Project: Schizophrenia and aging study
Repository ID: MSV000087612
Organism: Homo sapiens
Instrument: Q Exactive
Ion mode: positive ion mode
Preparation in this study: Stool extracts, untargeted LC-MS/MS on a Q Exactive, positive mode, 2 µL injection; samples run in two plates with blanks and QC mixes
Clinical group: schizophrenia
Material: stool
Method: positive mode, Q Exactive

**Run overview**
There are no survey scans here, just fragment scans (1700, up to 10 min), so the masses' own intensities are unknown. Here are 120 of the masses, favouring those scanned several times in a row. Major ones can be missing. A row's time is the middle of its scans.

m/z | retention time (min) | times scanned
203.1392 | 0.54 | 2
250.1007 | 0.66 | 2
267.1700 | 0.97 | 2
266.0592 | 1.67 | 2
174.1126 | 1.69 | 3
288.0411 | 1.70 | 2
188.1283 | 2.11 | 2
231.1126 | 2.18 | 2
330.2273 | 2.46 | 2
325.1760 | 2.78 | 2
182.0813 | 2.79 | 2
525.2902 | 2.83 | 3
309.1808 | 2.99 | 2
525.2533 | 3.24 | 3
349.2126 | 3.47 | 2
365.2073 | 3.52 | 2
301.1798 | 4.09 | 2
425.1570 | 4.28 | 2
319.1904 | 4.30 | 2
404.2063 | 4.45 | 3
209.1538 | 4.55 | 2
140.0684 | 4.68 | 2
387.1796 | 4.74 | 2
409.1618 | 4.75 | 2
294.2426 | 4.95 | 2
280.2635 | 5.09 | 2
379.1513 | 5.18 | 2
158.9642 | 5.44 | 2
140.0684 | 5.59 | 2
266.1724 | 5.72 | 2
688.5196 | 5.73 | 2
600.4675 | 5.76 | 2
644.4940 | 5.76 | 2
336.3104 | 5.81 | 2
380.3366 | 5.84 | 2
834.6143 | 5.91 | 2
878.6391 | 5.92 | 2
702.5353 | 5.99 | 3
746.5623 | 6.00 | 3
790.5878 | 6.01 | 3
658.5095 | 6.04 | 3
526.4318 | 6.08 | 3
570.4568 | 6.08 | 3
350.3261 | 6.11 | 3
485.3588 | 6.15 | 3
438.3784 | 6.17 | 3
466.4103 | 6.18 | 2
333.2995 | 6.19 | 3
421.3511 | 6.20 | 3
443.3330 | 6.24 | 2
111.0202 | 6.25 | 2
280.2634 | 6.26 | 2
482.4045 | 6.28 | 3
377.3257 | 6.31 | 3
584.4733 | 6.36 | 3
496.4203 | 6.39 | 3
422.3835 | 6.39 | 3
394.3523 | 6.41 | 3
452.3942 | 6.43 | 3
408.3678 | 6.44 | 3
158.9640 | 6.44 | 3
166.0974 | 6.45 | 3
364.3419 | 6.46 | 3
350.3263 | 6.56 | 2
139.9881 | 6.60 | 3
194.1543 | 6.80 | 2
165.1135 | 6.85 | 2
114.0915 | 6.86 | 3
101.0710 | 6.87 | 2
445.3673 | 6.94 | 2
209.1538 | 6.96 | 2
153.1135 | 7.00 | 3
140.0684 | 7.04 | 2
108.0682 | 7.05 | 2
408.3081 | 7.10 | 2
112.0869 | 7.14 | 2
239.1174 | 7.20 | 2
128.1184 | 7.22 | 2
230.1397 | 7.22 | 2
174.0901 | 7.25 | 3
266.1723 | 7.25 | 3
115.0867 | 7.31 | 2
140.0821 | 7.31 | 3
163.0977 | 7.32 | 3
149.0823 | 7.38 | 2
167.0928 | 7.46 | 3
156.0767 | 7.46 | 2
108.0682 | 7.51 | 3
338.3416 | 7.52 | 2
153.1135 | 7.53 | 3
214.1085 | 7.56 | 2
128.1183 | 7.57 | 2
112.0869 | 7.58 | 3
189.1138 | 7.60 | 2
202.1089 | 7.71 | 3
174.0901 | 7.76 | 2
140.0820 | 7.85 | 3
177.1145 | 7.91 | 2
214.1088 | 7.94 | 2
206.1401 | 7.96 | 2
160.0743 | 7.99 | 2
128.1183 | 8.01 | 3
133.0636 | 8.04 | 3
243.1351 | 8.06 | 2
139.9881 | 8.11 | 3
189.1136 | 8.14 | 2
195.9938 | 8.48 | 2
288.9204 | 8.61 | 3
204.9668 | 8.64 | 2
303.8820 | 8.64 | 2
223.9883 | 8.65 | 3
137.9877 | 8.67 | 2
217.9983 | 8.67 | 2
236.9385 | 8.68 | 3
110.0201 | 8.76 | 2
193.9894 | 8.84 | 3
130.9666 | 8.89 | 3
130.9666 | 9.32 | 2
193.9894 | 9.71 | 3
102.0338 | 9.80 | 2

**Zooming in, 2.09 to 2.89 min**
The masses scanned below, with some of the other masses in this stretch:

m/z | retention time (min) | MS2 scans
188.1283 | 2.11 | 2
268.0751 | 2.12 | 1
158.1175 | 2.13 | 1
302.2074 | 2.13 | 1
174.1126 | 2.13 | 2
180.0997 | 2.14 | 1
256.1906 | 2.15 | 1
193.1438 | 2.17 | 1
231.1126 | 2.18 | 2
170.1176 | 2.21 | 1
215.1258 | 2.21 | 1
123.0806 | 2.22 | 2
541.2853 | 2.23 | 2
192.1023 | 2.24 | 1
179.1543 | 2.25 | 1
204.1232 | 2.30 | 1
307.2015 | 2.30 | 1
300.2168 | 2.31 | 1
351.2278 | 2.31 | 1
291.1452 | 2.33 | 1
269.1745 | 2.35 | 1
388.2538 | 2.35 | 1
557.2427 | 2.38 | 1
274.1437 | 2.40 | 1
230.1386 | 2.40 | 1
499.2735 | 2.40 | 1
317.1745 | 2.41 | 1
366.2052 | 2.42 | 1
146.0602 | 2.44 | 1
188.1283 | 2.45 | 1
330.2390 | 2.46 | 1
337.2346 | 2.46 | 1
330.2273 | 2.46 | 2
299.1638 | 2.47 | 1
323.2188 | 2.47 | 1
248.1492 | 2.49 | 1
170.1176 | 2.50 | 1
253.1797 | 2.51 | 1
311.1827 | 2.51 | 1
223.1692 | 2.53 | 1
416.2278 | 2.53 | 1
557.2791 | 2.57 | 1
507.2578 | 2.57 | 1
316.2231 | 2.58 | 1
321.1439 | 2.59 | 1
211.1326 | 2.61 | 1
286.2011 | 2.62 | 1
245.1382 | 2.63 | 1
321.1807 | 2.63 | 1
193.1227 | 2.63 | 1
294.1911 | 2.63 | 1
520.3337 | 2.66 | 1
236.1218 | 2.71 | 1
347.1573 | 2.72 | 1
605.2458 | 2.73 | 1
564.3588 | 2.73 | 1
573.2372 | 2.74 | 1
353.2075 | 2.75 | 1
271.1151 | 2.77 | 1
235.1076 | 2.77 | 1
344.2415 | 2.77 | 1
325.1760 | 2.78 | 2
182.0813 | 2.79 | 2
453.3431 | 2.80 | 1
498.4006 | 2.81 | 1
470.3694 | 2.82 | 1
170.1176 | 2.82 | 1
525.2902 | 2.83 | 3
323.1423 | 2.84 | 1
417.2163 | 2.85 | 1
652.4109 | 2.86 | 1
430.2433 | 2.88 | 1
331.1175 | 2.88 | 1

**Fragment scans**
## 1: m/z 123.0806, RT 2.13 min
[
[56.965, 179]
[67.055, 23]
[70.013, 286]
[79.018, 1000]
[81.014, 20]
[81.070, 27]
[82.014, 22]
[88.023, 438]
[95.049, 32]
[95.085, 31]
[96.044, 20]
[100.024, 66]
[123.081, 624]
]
C8H11O+; most likely C8H10O as [M+H]+. No structure assigned.
Annotated peaks: 79.018: C5H3O+ (loss of C3H8); 123.081: C8H11O+ precursor

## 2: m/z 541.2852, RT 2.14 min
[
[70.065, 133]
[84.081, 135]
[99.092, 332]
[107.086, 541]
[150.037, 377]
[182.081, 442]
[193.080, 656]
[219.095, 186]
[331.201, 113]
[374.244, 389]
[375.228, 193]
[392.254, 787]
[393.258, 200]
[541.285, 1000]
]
By mass alone: 107.086 C8H11+, 99.092 C5H11N2+, 84.081 C5H10N+, 70.065 C4H8N+.

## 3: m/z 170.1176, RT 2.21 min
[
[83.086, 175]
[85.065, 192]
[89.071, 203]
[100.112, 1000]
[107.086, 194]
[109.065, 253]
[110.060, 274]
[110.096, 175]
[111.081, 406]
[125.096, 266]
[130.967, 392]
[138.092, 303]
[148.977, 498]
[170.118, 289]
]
The ion is C9H16NO2+.
Annotated peaks: 83.086: C6H11+ (loss of C3H5NO2); 85.065: C5H9O+ (loss of C4H7NO); 100.112: C6H14N+ (loss of C3H2O2); 107.086: C8H11+ (loss of CH5NO2); 109.065: C7H9O+ (loss of C2H7NO); 110.060: C6H8NO+ (loss of C3H8O); 110.096: C7H12N+ (loss of C2H4O2); 111.081: C7H11O+ (loss of C2H5NO); 125.096: C8H13O+ (loss of CH3NO); 138.092: C8H12NO+ (loss of CH4O); 170.118: C9H16NO2+ precursor

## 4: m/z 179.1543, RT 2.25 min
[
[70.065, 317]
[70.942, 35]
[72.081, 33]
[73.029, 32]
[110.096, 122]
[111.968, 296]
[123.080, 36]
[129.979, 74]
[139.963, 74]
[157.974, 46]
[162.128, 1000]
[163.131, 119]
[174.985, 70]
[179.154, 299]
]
The ion is C11H19N2+.
Annotated peaks: 70.065: C4H8N+; 110.096: C7H12N+ (loss of C4H7N); 162.128: C11H16N+ (loss of NH3); 179.154: C11H19N2+ precursor

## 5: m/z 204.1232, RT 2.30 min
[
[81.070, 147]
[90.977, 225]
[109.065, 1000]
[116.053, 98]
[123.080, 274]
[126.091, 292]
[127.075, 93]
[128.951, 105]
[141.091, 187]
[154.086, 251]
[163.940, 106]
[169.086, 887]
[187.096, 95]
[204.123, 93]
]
The ion is C9H18NO4+.
Annotated peaks: 81.070: C6H9+; 109.065: C7H9O+; 123.080: C8H11O+; 126.091: C7H12NO+ (loss of C2H6O3); 127.075: C7H11O2+ (loss of C2H7NO2); 141.091: C8H13O2+ (loss of CH5NO2); 154.086: C8H12NO2+; 169.086: C9H13O3+ (loss of H2O + NH3); 187.096: C9H15O4+ (loss of NH3); 204.123: C9H18NO4+ precursor

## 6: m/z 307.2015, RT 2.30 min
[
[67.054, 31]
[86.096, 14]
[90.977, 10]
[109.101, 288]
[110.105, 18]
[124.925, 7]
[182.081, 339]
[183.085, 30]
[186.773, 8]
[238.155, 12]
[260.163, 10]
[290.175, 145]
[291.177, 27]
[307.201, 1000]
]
The ion is C17H27N2O3+.
Annotated peaks: 67.054: C5H7+; 86.096: C5H12N+; 109.101: C8H13+; 182.081: C9H12NO3+; 290.175: C17H24NO3+ (loss of NH3); 307.201: C17H27N2O3+ precursor

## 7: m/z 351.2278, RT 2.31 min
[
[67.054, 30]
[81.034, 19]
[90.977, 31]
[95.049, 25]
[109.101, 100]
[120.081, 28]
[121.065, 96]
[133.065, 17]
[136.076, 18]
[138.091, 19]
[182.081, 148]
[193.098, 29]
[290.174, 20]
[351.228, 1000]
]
Best ion formula, uncertain: C19H31N2O4+.
Annotated peaks: 67.054: C5H7+; 81.034: C5H5O+; 95.049: C6H7O+; 109.101: C8H13+; 120.081: C8H10N+; 121.065: C8H9O+; 133.065: C9H9O+; 136.076: C8H10NO+; 138.091: C8H12NO+; 182.081: C9H12NO3+; 193.098: C10H13N2O2+; 290.174: C17H24NO3+ (loss of C2H7NO); 351.228: C19H31N2O4+ precursor

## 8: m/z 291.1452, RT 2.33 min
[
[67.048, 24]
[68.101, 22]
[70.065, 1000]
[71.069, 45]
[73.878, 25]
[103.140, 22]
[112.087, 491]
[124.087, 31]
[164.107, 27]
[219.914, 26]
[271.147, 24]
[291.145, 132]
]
Ranked ion formulas (unconfirmed): C14H19N4O3+, score 0.76. Top candidate: [M+H]+ of C14H18N4O3. If C14H19N4O3+: fragments: 112.087 C5H10N3+, 70.065 C4H8N+.

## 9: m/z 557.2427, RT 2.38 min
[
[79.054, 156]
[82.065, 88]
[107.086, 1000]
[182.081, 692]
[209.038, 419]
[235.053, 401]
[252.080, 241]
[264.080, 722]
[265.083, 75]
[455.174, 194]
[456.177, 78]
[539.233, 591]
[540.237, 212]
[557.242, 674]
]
C28H37N4O6S+; most likely C28H36N4O6S as [M+H]+. No structure assigned.
Annotated peaks: 79.054: C6H7+; 82.065: C5H8N+; 107.086: C8H11+; 182.081: C9H12NO3+; 455.174: C23H27N4O4S+; 539.233: C28H35N4O5S+ (loss of H2O); 557.242: C28H37N4O6S+ precursor

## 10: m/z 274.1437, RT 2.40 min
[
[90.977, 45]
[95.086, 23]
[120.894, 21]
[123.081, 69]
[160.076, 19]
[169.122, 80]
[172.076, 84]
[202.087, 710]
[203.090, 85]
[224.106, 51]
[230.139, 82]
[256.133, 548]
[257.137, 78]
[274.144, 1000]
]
C16H20NO3+; most likely C16H19NO3 as [M+H]+. No structure assigned. Likely class: Quinolines and derivatives.
Annotated peaks: 123.081: C8H11O+; 169.122: C10H17O2+; 172.076: C11H10NO+; 202.087: C12H12NO2+ (loss of C4H8O); 224.106: C15H14NO+; 256.133: C16H18NO2+ (loss of H2O); 274.144: C16H20NO3+ precursor
Structure candidates, most likely first: 8% Edulinine, COc1c(CC(O)C(C)(C)O)c(=O)n(C)c2ccccc12 as [M+H-H2O]+; 7% Orijanone, COc1c(CC(=O)C(C)C)c(=O)n(C)c2ccccc12 as [M+H]+; 4% COc1c2c(nc3c(C)cccc13)OC(C(C)(C)O)C2 as [M+H]+ (in silico); 4% COc1c(CC2OC2(C)C)c(=O)n(C)c2ccccc12 as [M+H]+; 77% none of these

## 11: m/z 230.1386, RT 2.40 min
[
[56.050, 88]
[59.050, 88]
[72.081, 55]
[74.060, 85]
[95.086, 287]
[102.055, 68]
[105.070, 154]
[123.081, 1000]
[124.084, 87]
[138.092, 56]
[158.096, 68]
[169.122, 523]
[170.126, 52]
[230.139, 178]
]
The ion is C11H20NO4+.
Annotated peaks: 56.050: C3H6N+; 59.050: C3H7O+; 72.081: C4H10N+; 74.060: C3H8NO+; 95.086: C7H11+; 102.055: C4H8NO2+; 105.070: C8H9+; 123.081: C8H11O+; 138.092: C8H12NO+ (loss of C3H8O3); 158.096: C11H12N+; 169.122: C10H17O2+ (loss of CH3NO2); 230.139: C11H20NO4+ precursor

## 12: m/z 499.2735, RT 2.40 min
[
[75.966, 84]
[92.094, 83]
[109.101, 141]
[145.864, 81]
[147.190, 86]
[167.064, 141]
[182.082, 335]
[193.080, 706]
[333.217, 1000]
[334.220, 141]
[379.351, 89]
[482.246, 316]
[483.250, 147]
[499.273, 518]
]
Losses from the precursor: NH3 to 482.246. Ranked ion formulas (unconfirmed): C27H39N4O3S+, score 0.66. If C27H39N4O3S+: fragments: 482.246 C27H36N3O3S+, 333.217 C19H29N2O3+, 193.080 C10H13N2S+, 182.082 C9H12NO3+, 167.064 C8H11N2S+, 109.101 C8H13+.

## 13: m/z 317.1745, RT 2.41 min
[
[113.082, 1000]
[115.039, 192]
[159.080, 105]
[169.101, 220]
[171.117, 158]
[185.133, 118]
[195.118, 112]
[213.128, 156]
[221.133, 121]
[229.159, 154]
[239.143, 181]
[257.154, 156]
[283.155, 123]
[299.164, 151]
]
C19H25O4+; most likely C19H24O4 as [M+H]+. No structure assigned.
Annotated peaks: 115.039: C5H7O3+; 159.080: C11H11O+; 169.101: C13H13+; 171.117: C13H15+; 185.133: C14H17+; 195.118: C15H15+; 213.128: C15H17O+; 221.133: C17H17+; 229.159: C16H21O+ (loss of C3H4O3); 239.143: C17H19O+ (loss of C2H6O3); 257.154: C17H21O2+ (loss of C2H4O2); 299.164: C19H23O3+ (loss of H2O)
Structure candidates for C19H24O4 [M+H]+, most likely first: 19% Cc1ccc2c(c1C=CC1CC(O)CC(=O)O1)C(O)CC(C)C2 (in silico); 81% none of these

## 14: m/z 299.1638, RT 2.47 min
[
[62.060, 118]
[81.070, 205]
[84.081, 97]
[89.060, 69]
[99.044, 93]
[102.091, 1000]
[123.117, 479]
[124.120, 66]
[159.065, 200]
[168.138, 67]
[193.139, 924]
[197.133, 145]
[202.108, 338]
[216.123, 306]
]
The ion is C19H23O3+. This scan alone may not settle the call. Some main peaks are unassigned, so the spectrum may be mixed.

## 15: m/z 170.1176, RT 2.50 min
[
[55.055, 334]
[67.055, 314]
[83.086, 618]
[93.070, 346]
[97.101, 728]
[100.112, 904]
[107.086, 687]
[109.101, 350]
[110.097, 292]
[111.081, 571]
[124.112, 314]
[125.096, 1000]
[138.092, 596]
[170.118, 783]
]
The ion is C9H16NO2+.
Annotated peaks: 55.055: C4H7+; 67.055: C5H7+; 83.086: C6H11+ (loss of C3H5NO2); 93.070: C7H9+ (loss of C2H7NO2); 97.101: C7H13+ (loss of C2H3NO2); 100.112: C6H14N+ (loss of C3H2O2); 107.086: C8H11+ (loss of CH5NO2); 109.101: C8H13+ (loss of CH3NO2); 110.097: C7H12N+ (loss of C2H4O2); 111.081: C7H11O+ (loss of C2H5NO); 124.112: C8H14N+ (loss of CH2O2); 125.096: C8H13O+ (loss of CH3NO); 138.092: C8H12NO+ (loss of CH4O); 170.118: C9H16NO2+ precursor

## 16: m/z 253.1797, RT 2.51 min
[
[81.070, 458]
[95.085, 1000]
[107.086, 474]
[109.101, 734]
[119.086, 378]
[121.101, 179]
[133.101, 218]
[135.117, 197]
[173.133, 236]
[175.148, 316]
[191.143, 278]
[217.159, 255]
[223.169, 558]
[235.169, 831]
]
The ion is C15H25O3+.
Annotated peaks: 81.070: C6H9+; 95.085: C7H11+; 107.086: C8H11+; 109.101: C8H13+; 119.086: C9H11+; 121.101: C9H13+; 133.101: C10H13+; 135.117: C10H15+; 173.133: C13H17+; 175.148: C13H19+ (loss of C2H6O3); 191.143: C13H19O+ (loss of C2H6O2); 217.159: C15H21O+ (loss of 2 H2O); 223.169: C14H23O2+ (loss of CH2O); 235.169: C15H23O2+ (loss of H2O)

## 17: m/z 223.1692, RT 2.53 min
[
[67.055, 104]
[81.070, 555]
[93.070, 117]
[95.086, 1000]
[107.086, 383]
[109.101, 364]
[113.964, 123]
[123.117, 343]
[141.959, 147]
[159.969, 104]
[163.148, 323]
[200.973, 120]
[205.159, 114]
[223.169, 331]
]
The ion is C14H23O2+.
Annotated peaks: 67.055: C5H7+; 81.070: C6H9+; 93.070: C7H9+; 95.086: C7H11+; 107.086: C8H11+; 109.101: C8H13+; 123.117: C9H15+; 163.148: C12H19+ (loss of C2H4O2); 205.159: C14H21O+ (loss of H2O); 223.169: C14H23O2+ precursor

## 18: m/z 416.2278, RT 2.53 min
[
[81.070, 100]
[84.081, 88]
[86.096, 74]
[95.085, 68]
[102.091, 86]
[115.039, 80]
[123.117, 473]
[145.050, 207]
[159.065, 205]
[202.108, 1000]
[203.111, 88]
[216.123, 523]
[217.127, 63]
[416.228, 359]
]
C20H34NO8+; most likely C20H33NO8 as [M+H]+. No structure assigned.
Annotated peaks: 81.070: C6H9+; 84.081: C5H10N+; 86.096: C5H12N+; 95.085: C7H11+; 102.091: C5H12NO+; 115.039: C5H7O3+; 123.117: C9H15+; 145.050: C6H9O4+; 159.065: C7H11O4+; 202.108: C9H16NO4+; 216.123: C10H18NO4+; 416.228: C20H34NO8+ precursor

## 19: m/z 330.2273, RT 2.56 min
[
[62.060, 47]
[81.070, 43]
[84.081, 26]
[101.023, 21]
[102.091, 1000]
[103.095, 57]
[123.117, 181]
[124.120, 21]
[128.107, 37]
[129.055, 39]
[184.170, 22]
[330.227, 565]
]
C17H32NO5+; most likely C17H31NO5 as [M+H]+. No structure assigned. Likely class: Fatty Acyls.
Annotated peaks: 62.060: C2H8NO+; 81.070: C6H9+; 102.091: C5H12NO+; 123.117: C9H15+; 330.227: C17H32NO5+ precursor
Structure candidates for C17H31NO5 [M+H]+, most likely first: 20% CCOC(=O)CCC(=O)OC1CC(C)(C)N(CCO)C(C)(C)C1 (in silico); 3% CCOC(=O)CCC(=O)OC(C)N1C(C)(C)CC(O)CC1(C)C; 77% none of these

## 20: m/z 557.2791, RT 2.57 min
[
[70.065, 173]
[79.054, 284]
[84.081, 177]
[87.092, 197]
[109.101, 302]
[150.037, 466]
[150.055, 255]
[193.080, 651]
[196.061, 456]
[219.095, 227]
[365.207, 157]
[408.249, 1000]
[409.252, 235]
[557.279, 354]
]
By mass alone: 109.101 C8H13+, 87.092 C4H11N2+, 84.081 C5H10N+, 79.054 C6H7+, 70.065 C4H8N+. Ranked ion formulas (unconfirmed): C29H41N4O5S+, score 0.20.

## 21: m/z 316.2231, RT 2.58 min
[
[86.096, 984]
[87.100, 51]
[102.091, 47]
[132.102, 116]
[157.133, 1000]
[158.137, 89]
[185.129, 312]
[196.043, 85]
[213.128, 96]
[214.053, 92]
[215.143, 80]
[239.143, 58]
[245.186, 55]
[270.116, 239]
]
C15H30N3O4+; most likely C15H29N3O4 as [M+H]+. No structure assigned.
Annotated peaks: 86.096: C5H12N+; 102.091: C5H12NO+; 132.102: C6H14NO2+; 157.133: C8H17N2O+; 185.129: C9H17N2O2+; 245.186: C12H25N2O3+ (loss of C3H5NO)
Structure candidates for C15H29N3O4 [M+H]+, most likely first: 8% Ala-Ile-Ile, CCC(C)C(NC(=O)C(NC(=O)C(C)N)C(C)CC)C(=O)O; 6% Ala-Ile-Leu, CCC(C)C(NC(=O)C(C)N)C(=O)NC(CC(C)C)C(=O)O; 5% Ala-Leu-Ile, CCC(C)C(NC(=O)C(CC(C)C)NC(=O)C(C)N)C(=O)O; 3% Ala-Leu-Leu, CC(C)CC(NC(=O)C(CC(C)C)NC(=O)C(C)N)C(=O)O; 78% none of these

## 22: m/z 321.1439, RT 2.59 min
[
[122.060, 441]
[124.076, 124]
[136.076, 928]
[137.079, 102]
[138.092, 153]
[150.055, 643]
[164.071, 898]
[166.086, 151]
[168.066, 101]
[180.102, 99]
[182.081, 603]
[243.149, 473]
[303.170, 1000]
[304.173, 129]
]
Best ion formula, uncertain: C16H21N2O5+.
Annotated peaks: 122.060: C7H8NO+; 124.076: C7H10NO+; 136.076: C8H10NO+; 138.092: C8H12NO+; 150.055: C8H8NO2+; 164.071: C9H10NO2+; 166.086: C9H12NO2+; 168.066: C8H10NO3+; 180.102: C10H14NO2+; 182.081: C9H12NO3+; 243.149: C15H19N2O+ (loss of CH2O4)

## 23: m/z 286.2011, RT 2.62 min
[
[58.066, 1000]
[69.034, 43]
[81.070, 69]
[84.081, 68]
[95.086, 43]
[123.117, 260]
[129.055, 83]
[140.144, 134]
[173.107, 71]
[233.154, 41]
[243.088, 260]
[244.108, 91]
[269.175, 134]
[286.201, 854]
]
The ion is C15H28NO4+.
Annotated peaks: 58.066: C3H8N+; 69.034: C4H5O+; 81.070: C6H9+; 84.081: C5H10N+; 95.086: C7H11+; 123.117: C9H15+; 129.055: C6H9O3+; 140.144: C9H18N+; 233.154: C15H21O2+ (loss of 2 H2O + NH3); 269.175: C15H25O4+ (loss of NH3); 286.201: C15H28NO4+ precursor

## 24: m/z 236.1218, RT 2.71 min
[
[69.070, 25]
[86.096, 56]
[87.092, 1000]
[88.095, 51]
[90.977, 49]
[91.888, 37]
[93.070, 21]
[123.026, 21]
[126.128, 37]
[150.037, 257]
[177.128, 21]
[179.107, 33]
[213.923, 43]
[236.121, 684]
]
C12H18N3S+; most likely C12H17N3S as [M+H]+. No structure assigned.
Annotated peaks: 86.096: C5H12N+; 87.092: C4H11N2+; 150.037: C8H8NS+ (loss of C4H10N2); 236.121: C12H18N3S+ precursor
Structure candidates for C12H17N3S [M+H]+, most likely first: 5% N-(2-methylphenyl)piperazine-1-carbothioamide, Cc1ccccc1NC(=S)N1CCNCC1; 5% N-(3-methylphenyl)piperazine-1-carbothioamide, Cc1cccc(NC(=S)N2CCNCC2)c1; 90% none of these

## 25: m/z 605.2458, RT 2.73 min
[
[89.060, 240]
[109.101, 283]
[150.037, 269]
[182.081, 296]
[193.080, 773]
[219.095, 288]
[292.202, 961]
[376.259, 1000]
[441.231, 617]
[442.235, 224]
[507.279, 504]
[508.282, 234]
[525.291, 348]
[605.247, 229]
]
C29H41N4O6S2+; most likely C29H40N4O6S2 as [M+H]+. No structure assigned. Likely class: Organic sulfuric acids and derivatives.
Annotated peaks: 109.101: C8H13+; 150.037: C8H8NS+; 182.081: C9H12NO3+; 193.080: C10H13N2S+; 219.095: C12H15N2S+; 292.202: C16H26N3O2+; 376.259: C21H34N3O3+; 507.279: C29H39N4O2S+ (loss of H2O4S); 525.291: C29H41N4O3S+ (loss of SO3); 605.247: C29H41N4O6S2+ precursor
Structure candidates for C29H40N4O6S2 [M+H]+, most likely first: 20% CSc1ccccc1C(=N)N1CCN(CC2CCCCC2CN2C(=O)C3C4CCC(C4OS(=O)(=O)O)C3C2=O)CC1 (in silico); 80% none of these

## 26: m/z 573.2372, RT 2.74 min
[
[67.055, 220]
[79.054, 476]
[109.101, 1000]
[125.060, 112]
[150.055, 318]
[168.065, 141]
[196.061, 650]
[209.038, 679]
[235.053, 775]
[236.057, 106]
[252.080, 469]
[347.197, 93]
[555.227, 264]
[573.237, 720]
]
Losses from the precursor: H2O to 555.227. By mass alone: 168.065 C8H10NO3+, 125.060 C7H9O2+, 109.101 C8H13+, 79.054 C6H7+, 67.055 C5H7+. Ranked ion formulas (unconfirmed): C36H33N2O5+, score 0.49; C22H38N4NaO12+, score 0.42.

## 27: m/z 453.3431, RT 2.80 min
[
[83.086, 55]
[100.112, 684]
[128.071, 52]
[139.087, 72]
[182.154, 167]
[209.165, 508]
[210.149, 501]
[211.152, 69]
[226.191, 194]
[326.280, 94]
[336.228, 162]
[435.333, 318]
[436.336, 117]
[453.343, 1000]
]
The ion is C24H45N4O4+. Likely class: Lactams.
Annotated peaks: 83.086: C6H11+; 100.112: C6H14N+; 128.071: C6H10NO2+; 139.087: C7H11N2O+; 182.154: C11H20NO+; 209.165: C12H21N2O+; 210.149: C12H20NO2+; 226.191: C12H24N3O+; 326.280: C18H36N3O2+; 336.228: C18H30N3O3+; 435.333: C24H43N4O3+ (loss of H2O); 453.343: C24H45N4O4+ precursor

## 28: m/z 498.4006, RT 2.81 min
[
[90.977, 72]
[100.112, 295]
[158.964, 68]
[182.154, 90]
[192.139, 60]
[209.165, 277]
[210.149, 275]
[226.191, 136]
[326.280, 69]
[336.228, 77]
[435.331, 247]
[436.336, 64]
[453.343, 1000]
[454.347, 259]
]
Best ion formula, uncertain: C25H56NO8+. The call may need more than this one scan.
Annotated peaks: 182.154: C11H20NO+; 192.139: C12H18NO+; 210.149: C12H20NO2+; 435.331: C23H47O7+; 453.343: C23H49O8+ (loss of C2H7N)

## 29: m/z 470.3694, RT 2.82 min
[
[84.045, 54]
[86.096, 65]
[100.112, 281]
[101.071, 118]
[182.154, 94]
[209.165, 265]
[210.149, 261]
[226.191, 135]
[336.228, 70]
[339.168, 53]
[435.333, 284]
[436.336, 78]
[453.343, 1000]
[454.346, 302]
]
[M+NH4]+ of C24H44N4O4; best candidate, uncertain: O=C1CCCCC(=O)NCCCCCCNC(=O)CCCCC(=O)NCCCCCCN1.
Annotated peaks: 84.045: C4H6NO+; 86.096: C5H12N+; 100.112: C6H14N+; 101.071: C4H9N2O+; 182.154: C11H20NO+; 209.165: C12H21N2O+; 210.149: C12H20NO2+; 226.191: C12H24N3O+; 435.333: C24H43N4O3+ (loss of H2O + NH3); 453.343: C24H45N4O4+ (loss of NH3)
Structure candidates for C24H44N4O4 [M+NH4]+, most likely first: 64% O=C1CCCCC(=O)NCCCCCCNC(=O)CCCCC(=O)NCCCCCCN1; 36% none of these

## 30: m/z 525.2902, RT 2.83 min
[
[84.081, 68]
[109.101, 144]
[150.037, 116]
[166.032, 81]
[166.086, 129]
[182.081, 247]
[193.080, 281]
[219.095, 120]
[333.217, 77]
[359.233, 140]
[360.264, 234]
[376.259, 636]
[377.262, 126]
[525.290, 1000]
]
By mass alone: 109.101 C8H13+, 84.081 C5H10N+.

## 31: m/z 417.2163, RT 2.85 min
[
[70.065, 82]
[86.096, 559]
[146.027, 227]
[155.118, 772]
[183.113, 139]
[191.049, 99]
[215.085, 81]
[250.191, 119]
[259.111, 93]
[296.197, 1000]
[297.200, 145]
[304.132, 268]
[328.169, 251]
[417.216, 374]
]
The ion is C18H33N4O5S+.
Annotated peaks: 70.065: C4H8N+; 86.096: C5H12N+; 146.027: C5H8NO2S+; 155.118: C8H15N2O+; 183.113: C9H15N2O2+; 215.085: C9H15N2O2S+; 250.191: C14H24N3O+; 259.111: C11H19N2O3S+; 296.197: C15H26N3O3+; 304.132: C12H22N3O4S+; 328.169: C15H26N3O3S+ (loss of C3H7NO2); 417.216: C18H33N4O5S+ precursor

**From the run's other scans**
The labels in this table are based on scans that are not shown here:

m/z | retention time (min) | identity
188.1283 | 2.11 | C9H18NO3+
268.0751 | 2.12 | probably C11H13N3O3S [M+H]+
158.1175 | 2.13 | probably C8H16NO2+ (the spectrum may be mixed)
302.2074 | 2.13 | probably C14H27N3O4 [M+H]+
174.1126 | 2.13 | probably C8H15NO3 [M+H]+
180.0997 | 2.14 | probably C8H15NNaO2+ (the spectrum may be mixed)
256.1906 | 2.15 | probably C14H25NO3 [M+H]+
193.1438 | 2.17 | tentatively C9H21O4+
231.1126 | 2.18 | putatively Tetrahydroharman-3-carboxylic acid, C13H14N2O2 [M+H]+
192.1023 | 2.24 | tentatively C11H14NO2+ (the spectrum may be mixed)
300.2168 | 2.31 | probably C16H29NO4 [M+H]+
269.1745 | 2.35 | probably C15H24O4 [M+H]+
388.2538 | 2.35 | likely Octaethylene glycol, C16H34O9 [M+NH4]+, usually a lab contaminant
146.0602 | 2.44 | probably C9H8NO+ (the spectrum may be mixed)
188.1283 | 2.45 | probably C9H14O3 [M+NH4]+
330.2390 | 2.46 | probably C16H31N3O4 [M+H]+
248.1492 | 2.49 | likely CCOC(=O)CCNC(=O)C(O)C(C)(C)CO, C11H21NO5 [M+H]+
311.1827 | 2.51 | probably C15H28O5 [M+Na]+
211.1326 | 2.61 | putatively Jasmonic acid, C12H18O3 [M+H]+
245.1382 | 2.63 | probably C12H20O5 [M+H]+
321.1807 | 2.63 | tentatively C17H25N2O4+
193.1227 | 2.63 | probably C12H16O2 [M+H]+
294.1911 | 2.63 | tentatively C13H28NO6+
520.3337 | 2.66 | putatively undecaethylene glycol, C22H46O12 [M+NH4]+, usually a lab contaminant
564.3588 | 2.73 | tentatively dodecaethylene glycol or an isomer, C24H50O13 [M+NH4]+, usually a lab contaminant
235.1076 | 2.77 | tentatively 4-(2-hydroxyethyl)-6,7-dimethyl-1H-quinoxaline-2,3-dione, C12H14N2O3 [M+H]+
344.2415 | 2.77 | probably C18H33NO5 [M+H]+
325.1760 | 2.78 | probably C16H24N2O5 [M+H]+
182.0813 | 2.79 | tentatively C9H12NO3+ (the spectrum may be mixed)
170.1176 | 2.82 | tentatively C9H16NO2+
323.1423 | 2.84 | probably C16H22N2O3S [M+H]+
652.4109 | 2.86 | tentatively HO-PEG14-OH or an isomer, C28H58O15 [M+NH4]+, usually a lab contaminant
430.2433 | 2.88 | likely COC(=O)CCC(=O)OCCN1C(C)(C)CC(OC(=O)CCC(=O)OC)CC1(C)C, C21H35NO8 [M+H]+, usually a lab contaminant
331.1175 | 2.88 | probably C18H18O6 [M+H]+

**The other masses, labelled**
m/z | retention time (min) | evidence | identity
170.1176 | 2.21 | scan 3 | C9H16NO2+
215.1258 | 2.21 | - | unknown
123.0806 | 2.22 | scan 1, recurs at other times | probably C8H10O [M+H]+ (perhaps background, or a peak's tail)
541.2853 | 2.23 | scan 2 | unknown
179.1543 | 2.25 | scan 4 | C11H19N2+
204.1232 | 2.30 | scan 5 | C9H18NO4+
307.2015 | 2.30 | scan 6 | C17H27N2O3+
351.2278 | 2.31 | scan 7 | tentatively C19H31N2O4+
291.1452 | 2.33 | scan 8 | unknown
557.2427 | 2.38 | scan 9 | probably C28H36N4O6S [M+H]+
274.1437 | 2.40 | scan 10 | probably C16H19NO3 [M+H]+
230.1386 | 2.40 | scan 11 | C11H20NO4+
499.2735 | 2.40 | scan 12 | unknown
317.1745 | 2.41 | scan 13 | probably C19H24O4 [M+H]+
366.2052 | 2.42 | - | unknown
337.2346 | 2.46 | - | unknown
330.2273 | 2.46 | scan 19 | probably C17H31NO5 [M+H]+
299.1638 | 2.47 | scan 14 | probably C19H23O3+ (the spectrum may be mixed)
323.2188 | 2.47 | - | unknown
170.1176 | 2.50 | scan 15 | C9H16NO2+
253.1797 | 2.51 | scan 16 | C15H25O3+
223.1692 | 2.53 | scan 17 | C14H23O2+
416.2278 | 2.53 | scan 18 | probably C20H33NO8 [M+H]+
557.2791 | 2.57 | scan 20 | unknown
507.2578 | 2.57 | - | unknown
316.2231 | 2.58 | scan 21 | probably C15H29N3O4 [M+H]+
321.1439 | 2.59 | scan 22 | tentatively C16H21N2O5+
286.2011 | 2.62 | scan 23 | C15H28NO4+
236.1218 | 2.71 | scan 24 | probably C12H17N3S [M+H]+
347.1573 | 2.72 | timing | probably [M+Na]+ of the molecule that gives 325.1760 (C16H24N2O5)
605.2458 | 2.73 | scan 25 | probably C29H40N4O6S2 [M+H]+
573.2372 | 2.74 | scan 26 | unknown
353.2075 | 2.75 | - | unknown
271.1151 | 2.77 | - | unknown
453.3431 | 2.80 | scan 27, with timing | probably [M+H]+ of the molecule that gives 470.3694 (tentatively O=C1CCCCC(=O)NCCCCCCNC(=O)CCCCC(=O)NCCCCCCN1), usually a lab contaminant
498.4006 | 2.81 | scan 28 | tentatively C25H56NO8+
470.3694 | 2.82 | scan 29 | tentatively O=C1CCCCC(=O)NCCCCCCNC(=O)CCCCC(=O)NCCCCCCN1, C24H44N4O4 [M+NH4]+, usually a lab contaminant
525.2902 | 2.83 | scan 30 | unknown
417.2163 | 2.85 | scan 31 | C18H33N4O5S+

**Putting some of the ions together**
- At 2.78 min, 2 masses probably come from one molecule, C16H24N2O5: 325.1760 [M+H]+ and 347.1573 [M+Na]+.
- At 2.82 min, 2 masses probably come from one molecule, tentatively O=C1CCCCC(=O)NCCCCCCNC(=O)CCCCC(=O)NCCCCCCN1 (C24H44N4O4), usually a lab contaminant: 470.3694 [M+NH4]+ and 453.3431 [M+H]+.